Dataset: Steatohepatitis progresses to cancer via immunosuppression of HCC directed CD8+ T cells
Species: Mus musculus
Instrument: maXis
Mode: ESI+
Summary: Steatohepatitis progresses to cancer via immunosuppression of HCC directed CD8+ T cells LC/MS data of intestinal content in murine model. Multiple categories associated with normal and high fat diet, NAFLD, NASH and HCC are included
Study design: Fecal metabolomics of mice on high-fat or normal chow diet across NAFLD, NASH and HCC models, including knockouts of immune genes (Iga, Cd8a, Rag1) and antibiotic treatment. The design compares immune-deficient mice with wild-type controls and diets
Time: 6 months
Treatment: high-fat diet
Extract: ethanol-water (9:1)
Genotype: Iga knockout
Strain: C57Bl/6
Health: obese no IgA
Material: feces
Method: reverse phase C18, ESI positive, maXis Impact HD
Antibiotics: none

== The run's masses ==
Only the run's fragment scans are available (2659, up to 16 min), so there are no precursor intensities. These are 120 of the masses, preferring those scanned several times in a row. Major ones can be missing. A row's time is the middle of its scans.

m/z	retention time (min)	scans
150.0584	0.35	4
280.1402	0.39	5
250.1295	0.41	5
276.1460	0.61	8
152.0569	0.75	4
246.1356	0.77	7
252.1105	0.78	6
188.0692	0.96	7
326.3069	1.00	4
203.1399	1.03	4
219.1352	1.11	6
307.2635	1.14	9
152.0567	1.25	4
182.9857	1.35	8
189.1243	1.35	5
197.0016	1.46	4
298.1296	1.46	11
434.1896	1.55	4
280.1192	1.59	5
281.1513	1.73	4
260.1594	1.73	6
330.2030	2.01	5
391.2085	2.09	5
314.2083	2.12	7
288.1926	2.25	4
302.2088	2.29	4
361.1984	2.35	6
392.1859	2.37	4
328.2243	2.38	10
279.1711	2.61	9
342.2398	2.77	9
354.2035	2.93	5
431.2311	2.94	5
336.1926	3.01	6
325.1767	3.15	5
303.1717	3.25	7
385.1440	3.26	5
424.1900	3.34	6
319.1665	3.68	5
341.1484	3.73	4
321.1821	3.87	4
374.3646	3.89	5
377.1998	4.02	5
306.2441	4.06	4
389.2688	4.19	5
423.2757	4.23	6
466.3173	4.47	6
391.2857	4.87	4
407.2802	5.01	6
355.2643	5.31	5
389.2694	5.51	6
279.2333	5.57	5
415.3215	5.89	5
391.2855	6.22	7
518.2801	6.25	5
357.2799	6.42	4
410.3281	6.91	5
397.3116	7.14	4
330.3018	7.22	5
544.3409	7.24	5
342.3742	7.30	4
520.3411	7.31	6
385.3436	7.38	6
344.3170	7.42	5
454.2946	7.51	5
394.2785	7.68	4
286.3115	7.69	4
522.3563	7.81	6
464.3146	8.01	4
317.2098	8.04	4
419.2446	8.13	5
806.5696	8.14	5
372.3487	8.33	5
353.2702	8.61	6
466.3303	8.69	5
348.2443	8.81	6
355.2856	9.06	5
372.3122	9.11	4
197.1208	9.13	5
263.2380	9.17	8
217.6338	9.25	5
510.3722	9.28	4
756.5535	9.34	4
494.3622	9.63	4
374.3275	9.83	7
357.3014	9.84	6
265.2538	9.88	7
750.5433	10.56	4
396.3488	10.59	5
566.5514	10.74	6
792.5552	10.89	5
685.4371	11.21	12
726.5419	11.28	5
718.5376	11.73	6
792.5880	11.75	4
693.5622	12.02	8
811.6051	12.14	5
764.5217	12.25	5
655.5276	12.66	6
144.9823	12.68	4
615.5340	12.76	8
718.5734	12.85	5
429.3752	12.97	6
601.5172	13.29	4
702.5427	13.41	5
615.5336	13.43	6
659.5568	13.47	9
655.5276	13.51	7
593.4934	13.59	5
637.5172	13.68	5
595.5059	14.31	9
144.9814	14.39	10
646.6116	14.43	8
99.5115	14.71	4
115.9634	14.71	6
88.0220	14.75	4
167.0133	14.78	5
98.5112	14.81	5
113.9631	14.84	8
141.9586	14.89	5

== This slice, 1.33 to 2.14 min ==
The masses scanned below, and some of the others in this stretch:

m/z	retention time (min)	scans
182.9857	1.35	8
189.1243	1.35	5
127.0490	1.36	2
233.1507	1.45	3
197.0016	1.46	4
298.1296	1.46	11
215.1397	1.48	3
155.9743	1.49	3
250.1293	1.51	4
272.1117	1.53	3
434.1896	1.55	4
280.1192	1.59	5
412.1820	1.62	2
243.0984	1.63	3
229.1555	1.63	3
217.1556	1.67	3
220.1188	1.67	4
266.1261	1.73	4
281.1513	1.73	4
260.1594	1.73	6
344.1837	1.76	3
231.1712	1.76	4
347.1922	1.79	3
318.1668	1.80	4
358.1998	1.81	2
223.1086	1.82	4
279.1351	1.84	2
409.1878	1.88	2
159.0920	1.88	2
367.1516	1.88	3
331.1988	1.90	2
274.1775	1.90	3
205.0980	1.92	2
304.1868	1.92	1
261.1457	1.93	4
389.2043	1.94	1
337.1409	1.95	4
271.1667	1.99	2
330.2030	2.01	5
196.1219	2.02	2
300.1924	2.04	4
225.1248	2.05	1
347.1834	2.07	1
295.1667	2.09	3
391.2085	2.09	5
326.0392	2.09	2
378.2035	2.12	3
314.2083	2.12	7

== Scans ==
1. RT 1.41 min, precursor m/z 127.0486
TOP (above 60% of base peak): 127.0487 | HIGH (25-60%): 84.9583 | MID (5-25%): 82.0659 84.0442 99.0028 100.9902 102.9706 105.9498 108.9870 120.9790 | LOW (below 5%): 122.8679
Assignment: Low-mass fragments fit 84.0442 C4H6NO+.

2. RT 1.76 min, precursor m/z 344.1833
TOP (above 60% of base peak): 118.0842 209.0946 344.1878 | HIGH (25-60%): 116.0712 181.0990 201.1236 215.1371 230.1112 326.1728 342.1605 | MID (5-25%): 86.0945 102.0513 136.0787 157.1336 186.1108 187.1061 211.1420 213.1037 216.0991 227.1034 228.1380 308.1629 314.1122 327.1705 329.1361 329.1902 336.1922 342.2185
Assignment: Mass differences fit H2O to 326.1728. Low-mass fragments fit 157.1336 C8H17N2O+, 116.0712 C5H10NO2+.

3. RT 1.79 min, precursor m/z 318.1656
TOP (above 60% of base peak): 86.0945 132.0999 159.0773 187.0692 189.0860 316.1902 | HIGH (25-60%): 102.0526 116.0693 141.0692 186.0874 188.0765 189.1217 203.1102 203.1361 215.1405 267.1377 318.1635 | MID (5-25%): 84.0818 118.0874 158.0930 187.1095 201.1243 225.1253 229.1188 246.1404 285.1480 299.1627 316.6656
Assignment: The ion is C13H24N3O6+. This scan alone may not settle the call.

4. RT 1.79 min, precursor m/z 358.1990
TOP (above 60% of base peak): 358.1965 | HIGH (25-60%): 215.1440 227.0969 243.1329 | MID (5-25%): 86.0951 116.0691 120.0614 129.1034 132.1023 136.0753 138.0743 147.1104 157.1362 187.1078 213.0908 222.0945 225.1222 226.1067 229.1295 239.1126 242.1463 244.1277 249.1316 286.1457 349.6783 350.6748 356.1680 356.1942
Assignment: The ion is C16H28N3O6+. This scan alone may not settle the call.

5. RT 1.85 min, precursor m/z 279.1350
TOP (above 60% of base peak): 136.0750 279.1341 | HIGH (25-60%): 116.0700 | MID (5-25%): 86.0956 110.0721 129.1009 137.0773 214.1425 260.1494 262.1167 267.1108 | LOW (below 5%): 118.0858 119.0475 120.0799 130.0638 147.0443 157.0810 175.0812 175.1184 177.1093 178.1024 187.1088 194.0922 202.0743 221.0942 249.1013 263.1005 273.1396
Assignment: Likely tyrosyl-proline, NC(Cc1ccc(O)cc1)C(=O)N1CCCC1C(=O)O or a close isomer (C14H18N2O4, [M+H]+). Class: Carboxylic acids and derivatives.
Ranked candidates for C14H18N2O4 [M+H]+:
- tyrosyl-proline, NC(Cc1ccc(O)cc1)C(=O)N1CCCC1C(=O)O: 0.43
- not listed: 0.57
Annotated peaks:
- 279.1341 C14H19N2O4+ precursor
- 147.0443 C9H7O2+
- 136.0750 C8H10NO+
- 120.0799 C8H10N+
- 118.0858 C5H12NO2+
- 116.0700 C5H10NO2+
- 86.0956 C5H12N+

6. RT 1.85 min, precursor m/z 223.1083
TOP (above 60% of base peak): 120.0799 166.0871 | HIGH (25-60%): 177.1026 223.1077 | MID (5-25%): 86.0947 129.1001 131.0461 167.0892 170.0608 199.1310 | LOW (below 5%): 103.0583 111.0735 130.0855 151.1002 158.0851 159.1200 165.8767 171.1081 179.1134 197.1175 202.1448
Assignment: Likely Glycyl-phenylalanine, NCC(=O)NC(Cc1ccccc1)C(=O)O or a close isomer (C11H14N2O3, [M+H]+). Class: Carboxylic acids and derivatives. This scan alone may not settle the call.
Annotated peaks:
- 223.1077 C11H15N2O3+ precursor
- 177.1026 C10H13N2O+
- 170.0608 C11H8NO+
- 166.0871 C9H12NO2+
- 120.0799 C8H10N+

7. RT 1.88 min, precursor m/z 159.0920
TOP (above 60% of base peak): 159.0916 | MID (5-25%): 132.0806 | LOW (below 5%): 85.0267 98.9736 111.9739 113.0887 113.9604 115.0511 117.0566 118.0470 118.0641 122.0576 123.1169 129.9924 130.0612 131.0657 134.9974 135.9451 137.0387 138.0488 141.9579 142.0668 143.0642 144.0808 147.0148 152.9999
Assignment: Likely formula C10H10N2 ([M+H]+, ion C10H11N2+).

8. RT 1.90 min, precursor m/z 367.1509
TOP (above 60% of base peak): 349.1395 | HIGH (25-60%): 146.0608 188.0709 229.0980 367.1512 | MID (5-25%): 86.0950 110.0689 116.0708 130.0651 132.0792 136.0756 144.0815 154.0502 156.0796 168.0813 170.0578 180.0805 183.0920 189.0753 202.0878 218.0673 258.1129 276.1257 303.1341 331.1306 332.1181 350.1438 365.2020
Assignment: Likely 1-beta-D-Glucopyranosyl-L-tryptophan, NC(Cc1cn(C2OC(CO)C(O)C(O)C2O)c2ccccc12)C(=O)O or a close isomer (C17H22N2O7, [M+H]+).
Annotated peaks:
- 367.1512 C17H23N2O7+ precursor
- 349.1395 C17H21N2O6+
- 303.1341 C16H19N2O4+
- 258.1129 C15H16NO3+
- 229.0980 C13H13N2O2+
- 188.0709 C11H10NO2+
- 183.0920 C12H11N2+
- 180.0805 C13H10N+
- 168.0813 C12H10N+
- 154.0502 C7H8NO3+
- 146.0608 C9H8NO+
- 144.0815 C10H10N+
- 136.0756 C8H10NO+
- 130.0651 C9H8N+
- 116.0708 C5H10NO2+

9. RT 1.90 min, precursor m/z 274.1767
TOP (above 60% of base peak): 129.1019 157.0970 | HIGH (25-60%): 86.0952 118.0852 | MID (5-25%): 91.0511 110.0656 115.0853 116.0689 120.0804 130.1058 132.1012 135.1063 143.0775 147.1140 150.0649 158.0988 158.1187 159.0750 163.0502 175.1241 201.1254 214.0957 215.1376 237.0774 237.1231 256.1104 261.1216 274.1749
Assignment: Likely formula C12H23N3O4 ([M+H]+, ion C12H24N3O4+). This scan alone may not settle the call.
Ranked candidates for C12H23N3O4 [M+H]+:
- Ala-Ala-Leu, CC(C)CC(NC(=O)C(C)NC(=O)C(C)N)C(=O)O: 0.15
- Ala-Ala-Ile, CCC(C)C(NC(=O)C(C)NC(=O)C(C)N)C(=O)O: 0.05
- not listed: 0.80
Annotated peaks:
- 274.1749 C12H24N3O4+ precursor
- 157.0970 C7H13N2O2+
- 132.1012 C6H14NO2+
- 129.1019 C6H13N2O+
- 120.0804 C8H10N+
- 91.0511 C2H7N2O2+

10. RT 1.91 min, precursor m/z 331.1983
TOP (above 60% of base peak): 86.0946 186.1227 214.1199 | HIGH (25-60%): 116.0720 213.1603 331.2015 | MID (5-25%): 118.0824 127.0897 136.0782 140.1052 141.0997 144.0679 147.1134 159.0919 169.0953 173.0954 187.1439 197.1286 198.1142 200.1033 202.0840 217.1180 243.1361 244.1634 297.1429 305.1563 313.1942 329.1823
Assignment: Best ion formula, uncertain: C14H27N4O5+.
Ranked candidates for C14H26N4O5 [M+H]+:
- Asn-Val-Val, CC(C)C(NC(=O)C(NC(=O)C(N)CC(N)=O)C(C)C)C(=O)O: 0.13
- CCCC(NC(=O)C(NC(=O)CNC(N)=O)C(C)CC)C(=O)O (in silico): 0.04
- not listed: 0.83
Annotated peaks:
- 243.1361 C14H17N3O+•
- 217.1180 C9H17N2O4+
- 213.1603 C11H21N2O2+
- 200.1033 C8H14N3O3+
- 198.1142 C13H14N2+•
- 197.1286 C10H17N2O2+
- 187.1439 C9H19N2O2+
- 186.1227 C8H16N3O2+
- 173.0954 C12H13O+
- 159.0919 C10H11N2+
- 147.1134 C6H15N2O2+
- 144.0679 C9H8N2+•

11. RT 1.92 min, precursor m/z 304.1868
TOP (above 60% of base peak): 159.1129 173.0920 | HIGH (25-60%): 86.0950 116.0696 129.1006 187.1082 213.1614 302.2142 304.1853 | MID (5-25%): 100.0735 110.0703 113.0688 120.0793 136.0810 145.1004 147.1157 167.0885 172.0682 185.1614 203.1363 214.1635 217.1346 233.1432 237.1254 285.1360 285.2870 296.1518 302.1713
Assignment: Best ion formula, uncertain: C13H26N3O5+. This scan alone may not settle the call.

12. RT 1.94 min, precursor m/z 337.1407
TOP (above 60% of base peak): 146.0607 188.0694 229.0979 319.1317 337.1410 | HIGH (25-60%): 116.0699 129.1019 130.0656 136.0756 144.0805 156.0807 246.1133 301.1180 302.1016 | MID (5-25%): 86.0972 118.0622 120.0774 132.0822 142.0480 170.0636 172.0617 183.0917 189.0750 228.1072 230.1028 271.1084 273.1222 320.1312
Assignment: Likely formula C16H20N2O6 ([M+H]+, ion C16H21N2O6+).
Ranked candidates for C16H20N2O6 [M+H]+:
- NC(Cc1cn(C2OC(CO)C(O)C2O)c2ccccc12)C(=O)O (in silico): 0.11
- not listed: 0.89
Annotated peaks:
- 337.1410 C16H21N2O6+ precursor
- 302.1016 C16H16NO5+
- 301.1180 C16H17N2O4+
- 273.1222 C15H17N2O3+
- 271.1084 C15H15N2O3+
- 246.1133 C14H16NO3+
- 229.0979 C13H13N2O2+
- 183.0917 C12H11N2+
- 156.0807 C11H10N+
- 146.0607 C9H8NO+
- 144.0805 C10H10N+
- 136.0756 C8H10NO+
- 130.0656 C9H8N+
- 129.1019 C6H13N2O+
- 116.0699 C5H10NO2+
- 86.0972 C5H12N+

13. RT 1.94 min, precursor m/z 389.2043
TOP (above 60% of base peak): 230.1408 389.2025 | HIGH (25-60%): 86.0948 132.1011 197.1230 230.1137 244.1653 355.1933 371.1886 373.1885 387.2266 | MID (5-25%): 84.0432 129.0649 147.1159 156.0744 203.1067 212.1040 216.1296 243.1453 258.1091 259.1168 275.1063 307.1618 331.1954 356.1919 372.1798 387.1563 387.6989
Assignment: Best ion formula, uncertain: C16H29N4O7+.

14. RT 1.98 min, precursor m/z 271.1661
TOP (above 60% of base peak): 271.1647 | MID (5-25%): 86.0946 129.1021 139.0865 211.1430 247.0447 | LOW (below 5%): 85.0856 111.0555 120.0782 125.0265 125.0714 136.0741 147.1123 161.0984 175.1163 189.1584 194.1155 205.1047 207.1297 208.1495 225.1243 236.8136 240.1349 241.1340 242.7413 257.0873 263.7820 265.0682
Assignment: Best ion formula, uncertain: C13H23N2O4+. Another ion of the same compound would help confirm this.

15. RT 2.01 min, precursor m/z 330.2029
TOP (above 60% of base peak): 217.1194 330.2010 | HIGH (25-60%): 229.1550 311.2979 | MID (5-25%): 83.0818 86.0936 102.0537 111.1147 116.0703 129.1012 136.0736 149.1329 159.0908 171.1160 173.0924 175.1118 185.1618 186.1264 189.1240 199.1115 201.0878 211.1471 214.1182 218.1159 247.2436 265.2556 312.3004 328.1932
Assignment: Best ion formula, uncertain: C15H28N3O5+. This scan alone may not settle the call.

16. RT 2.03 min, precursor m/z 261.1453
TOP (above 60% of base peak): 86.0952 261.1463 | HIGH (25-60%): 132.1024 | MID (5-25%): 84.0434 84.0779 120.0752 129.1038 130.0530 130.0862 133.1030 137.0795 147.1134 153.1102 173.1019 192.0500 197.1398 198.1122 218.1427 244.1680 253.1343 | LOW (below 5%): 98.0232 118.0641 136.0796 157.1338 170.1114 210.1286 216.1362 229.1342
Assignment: Mass differences fit C5H7NO3 to 132.1024. Low-mass fragments fit 157.1338 C8H17N2O+, 132.1024 C6H14NO2+, 130.0862 C6H12NO2+, 98.0232 C4H4NO2+.

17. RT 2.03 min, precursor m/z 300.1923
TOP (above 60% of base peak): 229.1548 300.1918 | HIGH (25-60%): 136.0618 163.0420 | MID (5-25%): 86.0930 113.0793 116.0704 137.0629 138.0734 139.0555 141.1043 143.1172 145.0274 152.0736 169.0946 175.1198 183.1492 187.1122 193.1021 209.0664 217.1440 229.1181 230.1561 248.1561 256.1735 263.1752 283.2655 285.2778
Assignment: Likely formula C14H25N3O4 ([M+H]+, ion C14H26N3O4+).

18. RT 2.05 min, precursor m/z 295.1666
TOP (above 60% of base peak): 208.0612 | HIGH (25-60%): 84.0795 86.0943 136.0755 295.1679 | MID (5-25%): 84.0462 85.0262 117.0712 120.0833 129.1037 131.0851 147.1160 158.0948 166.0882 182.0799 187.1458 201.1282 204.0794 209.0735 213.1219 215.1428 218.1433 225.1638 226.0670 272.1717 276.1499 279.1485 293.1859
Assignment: Best ion formula, uncertain: C15H23N2O4+.

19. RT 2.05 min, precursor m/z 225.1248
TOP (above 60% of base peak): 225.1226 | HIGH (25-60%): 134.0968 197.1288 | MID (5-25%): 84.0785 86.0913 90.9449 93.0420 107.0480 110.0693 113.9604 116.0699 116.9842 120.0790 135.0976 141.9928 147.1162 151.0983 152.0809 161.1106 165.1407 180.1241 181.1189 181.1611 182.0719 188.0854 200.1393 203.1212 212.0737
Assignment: Best ion formula, uncertain: C11H17N2O3+. This scan alone may not settle the call.

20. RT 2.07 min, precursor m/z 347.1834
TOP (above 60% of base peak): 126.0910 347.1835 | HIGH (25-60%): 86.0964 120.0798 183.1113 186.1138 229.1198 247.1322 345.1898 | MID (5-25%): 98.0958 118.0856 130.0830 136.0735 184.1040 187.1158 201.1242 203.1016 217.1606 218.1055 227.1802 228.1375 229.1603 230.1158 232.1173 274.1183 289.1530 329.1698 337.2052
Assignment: Mass differences fit C6H10O4 to 201.1242. Low-mass fragments fit 118.0856 C5H12NO2+, 98.0958 C6H12N+, 86.0964 C5H12N+.

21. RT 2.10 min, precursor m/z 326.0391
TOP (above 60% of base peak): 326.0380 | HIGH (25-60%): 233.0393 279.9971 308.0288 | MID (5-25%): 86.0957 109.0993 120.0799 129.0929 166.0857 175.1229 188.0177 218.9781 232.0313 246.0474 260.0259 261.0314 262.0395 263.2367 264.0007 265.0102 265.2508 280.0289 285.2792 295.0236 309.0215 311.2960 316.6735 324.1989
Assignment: Best ion formula, uncertain: C11H12N5O3S2+.

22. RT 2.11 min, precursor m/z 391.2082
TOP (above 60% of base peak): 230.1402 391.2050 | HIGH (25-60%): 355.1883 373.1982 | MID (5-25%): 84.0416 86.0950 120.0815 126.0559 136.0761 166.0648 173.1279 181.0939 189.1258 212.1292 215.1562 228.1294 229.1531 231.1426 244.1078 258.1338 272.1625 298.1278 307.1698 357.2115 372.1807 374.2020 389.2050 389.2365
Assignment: Best ion formula, uncertain: C17H31N2O8+. This scan alone may not settle the call.

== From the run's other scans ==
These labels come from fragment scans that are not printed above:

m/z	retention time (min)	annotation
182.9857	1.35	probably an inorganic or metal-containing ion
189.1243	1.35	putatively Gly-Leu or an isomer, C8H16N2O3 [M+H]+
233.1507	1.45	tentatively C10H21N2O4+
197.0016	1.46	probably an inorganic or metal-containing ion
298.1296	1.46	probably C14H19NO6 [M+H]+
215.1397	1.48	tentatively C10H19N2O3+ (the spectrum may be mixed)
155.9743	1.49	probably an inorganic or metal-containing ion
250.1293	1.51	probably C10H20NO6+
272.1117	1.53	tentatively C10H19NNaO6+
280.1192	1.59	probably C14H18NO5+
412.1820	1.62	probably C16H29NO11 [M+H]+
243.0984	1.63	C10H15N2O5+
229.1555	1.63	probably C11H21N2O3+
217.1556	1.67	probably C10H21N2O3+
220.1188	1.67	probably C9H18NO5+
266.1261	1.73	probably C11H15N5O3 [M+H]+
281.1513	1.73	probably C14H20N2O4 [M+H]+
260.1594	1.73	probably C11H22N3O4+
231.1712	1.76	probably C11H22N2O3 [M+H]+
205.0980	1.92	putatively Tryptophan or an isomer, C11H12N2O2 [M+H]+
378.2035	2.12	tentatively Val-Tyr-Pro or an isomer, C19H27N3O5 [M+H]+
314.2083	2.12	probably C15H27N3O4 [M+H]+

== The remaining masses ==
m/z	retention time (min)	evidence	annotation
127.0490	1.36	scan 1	not assigned
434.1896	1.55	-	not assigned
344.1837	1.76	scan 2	not assigned
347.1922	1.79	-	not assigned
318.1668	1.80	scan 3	probably C13H24N3O6+
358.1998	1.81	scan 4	probably C16H28N3O6+
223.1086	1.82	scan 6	likely Glycyl-phenylalanine or an isomer, C11H14N2O3 [M+H]+
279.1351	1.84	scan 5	likely tyrosyl-proline or an isomer, C14H18N2O4 [M+H]+
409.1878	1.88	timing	probably [2M+H]+ of the molecule that gives 205.0980 (putatively Tryptophan or an isomer)
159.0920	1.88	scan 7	probably C10H10N2 [M+H]+
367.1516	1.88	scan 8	likely 1-beta-D-Glucopyranosyl-L-tryptophan or an isomer, C17H22N2O7 [M+H]+
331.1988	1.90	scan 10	tentatively C14H27N4O5+
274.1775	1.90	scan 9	probably C12H23N3O4 [M+H]+
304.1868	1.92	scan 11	tentatively C13H26N3O5+
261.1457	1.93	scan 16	not assigned
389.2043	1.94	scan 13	tentatively C16H29N4O7+
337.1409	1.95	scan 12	probably C16H20N2O6 [M+H]+
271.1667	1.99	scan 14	tentatively C13H23N2O4+
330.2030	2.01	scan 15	tentatively C15H28N3O5+
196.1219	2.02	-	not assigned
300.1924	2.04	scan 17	probably C14H25N3O4 [M+H]+
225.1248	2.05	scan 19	tentatively C11H17N2O3+
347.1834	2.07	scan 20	not assigned
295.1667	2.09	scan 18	tentatively C15H23N2O4+
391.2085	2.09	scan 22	tentatively C17H31N2O8+
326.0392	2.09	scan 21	tentatively C11H12N5O3S2+

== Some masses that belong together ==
- At 1.92 min, 2 masses probably come from one molecule, putatively Tryptophan or an isomer (C11H12N2O2): 205.0980 [M+H]+ and 409.1878 [2M+H]+.